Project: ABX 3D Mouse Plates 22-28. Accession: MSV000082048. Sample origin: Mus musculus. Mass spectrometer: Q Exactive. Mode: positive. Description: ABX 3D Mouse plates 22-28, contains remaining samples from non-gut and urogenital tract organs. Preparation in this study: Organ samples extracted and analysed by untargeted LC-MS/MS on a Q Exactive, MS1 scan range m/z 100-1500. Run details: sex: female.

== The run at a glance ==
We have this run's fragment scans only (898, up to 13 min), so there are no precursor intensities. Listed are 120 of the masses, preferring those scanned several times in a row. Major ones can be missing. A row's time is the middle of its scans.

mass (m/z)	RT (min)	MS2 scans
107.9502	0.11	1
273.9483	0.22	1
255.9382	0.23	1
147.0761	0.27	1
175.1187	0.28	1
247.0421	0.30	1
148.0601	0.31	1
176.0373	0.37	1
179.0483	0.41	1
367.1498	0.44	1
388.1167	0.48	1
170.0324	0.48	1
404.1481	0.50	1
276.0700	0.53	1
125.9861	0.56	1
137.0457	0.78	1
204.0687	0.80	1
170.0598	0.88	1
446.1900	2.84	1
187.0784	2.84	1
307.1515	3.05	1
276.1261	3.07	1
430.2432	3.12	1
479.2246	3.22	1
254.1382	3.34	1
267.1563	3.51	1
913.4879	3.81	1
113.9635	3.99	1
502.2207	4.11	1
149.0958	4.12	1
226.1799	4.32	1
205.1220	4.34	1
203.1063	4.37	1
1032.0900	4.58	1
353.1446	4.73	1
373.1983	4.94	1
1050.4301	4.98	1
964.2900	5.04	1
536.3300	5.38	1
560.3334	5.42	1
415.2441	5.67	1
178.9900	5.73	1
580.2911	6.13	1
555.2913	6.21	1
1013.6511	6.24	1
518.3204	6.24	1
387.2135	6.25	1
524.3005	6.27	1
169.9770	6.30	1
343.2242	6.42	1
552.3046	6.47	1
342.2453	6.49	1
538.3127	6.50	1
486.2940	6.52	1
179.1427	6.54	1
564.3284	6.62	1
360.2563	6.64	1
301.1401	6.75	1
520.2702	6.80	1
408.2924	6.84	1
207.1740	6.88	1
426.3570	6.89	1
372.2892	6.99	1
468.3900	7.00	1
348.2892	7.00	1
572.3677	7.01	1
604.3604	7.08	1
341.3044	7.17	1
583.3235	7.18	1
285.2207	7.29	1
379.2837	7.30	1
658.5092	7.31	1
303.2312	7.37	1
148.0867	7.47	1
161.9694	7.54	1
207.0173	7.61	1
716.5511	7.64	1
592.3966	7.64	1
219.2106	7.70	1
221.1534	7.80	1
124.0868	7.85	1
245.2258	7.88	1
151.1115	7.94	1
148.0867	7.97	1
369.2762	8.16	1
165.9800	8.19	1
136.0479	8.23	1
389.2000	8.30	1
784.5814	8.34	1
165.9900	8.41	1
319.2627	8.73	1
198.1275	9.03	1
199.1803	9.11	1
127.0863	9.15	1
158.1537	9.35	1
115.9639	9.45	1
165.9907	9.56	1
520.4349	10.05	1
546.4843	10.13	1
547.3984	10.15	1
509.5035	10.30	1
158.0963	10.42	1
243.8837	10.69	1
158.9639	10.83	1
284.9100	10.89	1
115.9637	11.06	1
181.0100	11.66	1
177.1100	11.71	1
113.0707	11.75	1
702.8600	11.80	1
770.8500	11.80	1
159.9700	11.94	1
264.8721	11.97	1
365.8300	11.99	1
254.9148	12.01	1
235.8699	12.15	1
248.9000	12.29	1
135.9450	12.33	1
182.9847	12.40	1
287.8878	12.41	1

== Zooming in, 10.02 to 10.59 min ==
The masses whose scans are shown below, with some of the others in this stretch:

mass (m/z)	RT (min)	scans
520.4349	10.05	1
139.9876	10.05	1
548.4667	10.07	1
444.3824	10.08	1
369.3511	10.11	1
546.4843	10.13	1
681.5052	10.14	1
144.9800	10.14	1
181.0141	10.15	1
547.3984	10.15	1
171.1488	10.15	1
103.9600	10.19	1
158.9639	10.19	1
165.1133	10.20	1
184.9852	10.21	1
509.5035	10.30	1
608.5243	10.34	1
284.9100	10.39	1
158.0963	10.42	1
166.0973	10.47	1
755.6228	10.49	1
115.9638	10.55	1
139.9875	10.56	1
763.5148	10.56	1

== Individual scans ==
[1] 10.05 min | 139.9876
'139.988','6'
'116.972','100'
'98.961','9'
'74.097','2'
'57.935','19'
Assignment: Reads as inorganic or metal-containing ion. (p = 0.80)

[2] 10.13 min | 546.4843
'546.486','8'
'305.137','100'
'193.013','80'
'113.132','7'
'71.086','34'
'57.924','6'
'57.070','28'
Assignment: Fragments with one fitting formula: 113.132 C8H17+, 71.086 C5H11+, 57.070 C4H9+. No confident formula. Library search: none.

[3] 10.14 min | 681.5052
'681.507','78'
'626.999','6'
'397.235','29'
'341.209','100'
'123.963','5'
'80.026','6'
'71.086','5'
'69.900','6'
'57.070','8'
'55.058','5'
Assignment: Tentative composition C41H70NaO6+.
Annotated peaks:
  681.507 = C41H70NaO6+ precursor
  397.235 = C23H34NaO4+
  341.209 = C20H30NaO3+
  71.086 = C5H11+
  57.070 = C4H9+

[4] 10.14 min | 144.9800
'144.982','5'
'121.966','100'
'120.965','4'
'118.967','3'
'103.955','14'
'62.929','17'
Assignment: Reads as inorganic or metal-containing ion. (p = 0.80)

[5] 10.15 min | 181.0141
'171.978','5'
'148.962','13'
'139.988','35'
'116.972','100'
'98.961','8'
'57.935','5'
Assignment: Reads as inorganic or metal-containing ion. (p = 0.80)

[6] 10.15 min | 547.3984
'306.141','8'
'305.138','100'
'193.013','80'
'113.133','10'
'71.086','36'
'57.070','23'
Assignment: Likely formula C33H54O6 ([M+H]+, ion C33H55O6+). (p = 1.00). Class: Benzene and substituted derivatives.
Annotated peaks:
  305.138 = C17H21O5+
  193.013 = C9H5O5+
  113.133 = C8H17+
  71.086 = C5H11+
  57.070 = C4H9+

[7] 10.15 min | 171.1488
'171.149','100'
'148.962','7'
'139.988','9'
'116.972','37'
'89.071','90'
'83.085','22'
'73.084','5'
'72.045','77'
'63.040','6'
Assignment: [M+H]+ of C9H18N2O; best candidate, uncertain: 3-Cyclohexyl-1,1-dimethylurea, CN(C)C(=O)NC1CCCCC1. (p = 0.57).
Possible structures for C9H18N2O [M+H]+ (probability):
  3-Cyclohexyl-1,1-dimethylurea, CN(C)C(=O)NC1CCCCC1, p=57%
  not listed, p=43%
Annotated peaks:
  171.149 = C9H19N2O+ precursor
  89.071 = C3H9N2O+
  83.085 = C6H11+
  72.045 = C3H6NO+

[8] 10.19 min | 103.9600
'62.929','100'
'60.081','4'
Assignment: Reads as inorganic or metal-containing ion. This scan alone may not settle the call. (p = 0.78)

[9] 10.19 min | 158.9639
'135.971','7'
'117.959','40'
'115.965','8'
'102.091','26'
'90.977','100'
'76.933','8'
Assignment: Reads as salt cluster ion. (p = 0.80)

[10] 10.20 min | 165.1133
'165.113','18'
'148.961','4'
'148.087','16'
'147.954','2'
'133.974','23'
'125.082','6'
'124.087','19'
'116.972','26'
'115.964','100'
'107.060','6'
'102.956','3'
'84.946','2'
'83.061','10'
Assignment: Tentative composition C8H13N4+. This scan alone may not settle the call. Much of the strong signal is not assigned to this ion.

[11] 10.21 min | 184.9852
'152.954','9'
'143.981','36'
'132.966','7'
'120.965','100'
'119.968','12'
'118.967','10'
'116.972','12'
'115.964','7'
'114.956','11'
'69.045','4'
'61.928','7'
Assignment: Reads as inorganic or metal-containing ion. (p = 0.80)

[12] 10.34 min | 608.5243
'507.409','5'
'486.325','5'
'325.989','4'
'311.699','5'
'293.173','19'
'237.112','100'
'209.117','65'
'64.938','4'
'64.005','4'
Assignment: Tentative composition C37H70NO5+. (p = 0.59).
Annotated peaks:
  237.112 = C13H17O4+
  209.117 = C12H17O3+

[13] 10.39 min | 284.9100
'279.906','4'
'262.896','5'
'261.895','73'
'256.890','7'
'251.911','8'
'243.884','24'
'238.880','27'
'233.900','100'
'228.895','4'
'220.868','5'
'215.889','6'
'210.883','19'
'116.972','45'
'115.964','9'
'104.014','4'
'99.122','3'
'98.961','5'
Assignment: Reads as inorganic or metal-containing ion. (p = 0.80)

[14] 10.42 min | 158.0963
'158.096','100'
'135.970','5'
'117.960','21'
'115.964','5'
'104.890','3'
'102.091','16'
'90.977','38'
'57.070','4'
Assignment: Reads as inorganic or metal-containing ion. This scan alone may not settle the call. (p = 0.78)

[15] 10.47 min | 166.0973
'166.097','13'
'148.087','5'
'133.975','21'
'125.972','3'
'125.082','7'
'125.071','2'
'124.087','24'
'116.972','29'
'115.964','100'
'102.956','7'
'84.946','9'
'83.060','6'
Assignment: Ion formula C8H12N3O+; adduct and structure open. This scan alone may not settle the call. Much of the strong signal is not assigned to this ion.

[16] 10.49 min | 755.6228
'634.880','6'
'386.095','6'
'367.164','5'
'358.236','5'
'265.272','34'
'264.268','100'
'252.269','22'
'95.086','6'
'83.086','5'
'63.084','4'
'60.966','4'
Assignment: A weak lead: HexCer 38:2;O2, C44H83NO8, [M+H]+. The selected precursor is its M+1 isotope peak. (p = 0.64)

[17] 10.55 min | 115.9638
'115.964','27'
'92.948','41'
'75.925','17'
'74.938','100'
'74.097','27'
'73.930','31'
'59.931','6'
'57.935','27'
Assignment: Reads as inorganic or metal-containing ion. (p = 0.80)

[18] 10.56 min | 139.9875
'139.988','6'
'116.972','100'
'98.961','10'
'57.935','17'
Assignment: Reads as inorganic or metal-containing ion. (p = 0.80)

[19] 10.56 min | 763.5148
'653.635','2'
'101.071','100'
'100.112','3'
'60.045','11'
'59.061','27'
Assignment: Fragments with one fitting formula: 101.071 C4H9N2O+, 60.045 C2H6NO+, 59.061 C2H7N2+. No confident formula. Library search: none.

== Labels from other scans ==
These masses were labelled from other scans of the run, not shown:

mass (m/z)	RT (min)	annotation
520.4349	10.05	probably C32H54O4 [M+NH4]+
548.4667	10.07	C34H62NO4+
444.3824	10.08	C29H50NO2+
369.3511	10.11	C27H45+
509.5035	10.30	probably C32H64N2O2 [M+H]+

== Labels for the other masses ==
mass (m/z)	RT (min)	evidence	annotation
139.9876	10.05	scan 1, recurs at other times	probably an inorganic or metal-containing ion (perhaps background, or a peak's tail)
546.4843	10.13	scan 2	unknown
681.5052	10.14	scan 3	tentatively C41H70NaO6+
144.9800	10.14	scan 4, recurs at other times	probably an inorganic or metal-containing ion (perhaps background, or a peak's tail)
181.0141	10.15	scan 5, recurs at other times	probably an inorganic or metal-containing ion (perhaps background, or a peak's tail)
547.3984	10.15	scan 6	probably C33H54O6 [M+H]+
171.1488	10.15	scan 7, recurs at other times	tentatively 3-Cyclohexyl-1,1-dimethylurea, C9H18N2O [M+H]+ (perhaps background, or a peak's tail)
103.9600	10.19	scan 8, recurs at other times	probably an inorganic or metal-containing ion (perhaps background, or a peak's tail)
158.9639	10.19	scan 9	probably a salt cluster ion
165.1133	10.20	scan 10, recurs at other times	tentatively C8H13N4+ (the spectrum may be mixed) (perhaps background, or a peak's tail)
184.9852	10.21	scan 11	probably an inorganic or metal-containing ion
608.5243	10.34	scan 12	tentatively C37H70NO5+
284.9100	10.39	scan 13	probably an inorganic or metal-containing ion
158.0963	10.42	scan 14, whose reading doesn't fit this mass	unknown
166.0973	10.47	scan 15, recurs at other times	probably C8H12N3O+ (the spectrum may be mixed) (perhaps background, or a peak's tail)
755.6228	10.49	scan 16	perhaps an isotope peak of C44H84NO8+
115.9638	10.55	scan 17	probably an inorganic or metal-containing ion
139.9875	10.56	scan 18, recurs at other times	probably an inorganic or metal-containing ion (perhaps background, or a peak's tail)
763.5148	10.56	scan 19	unknown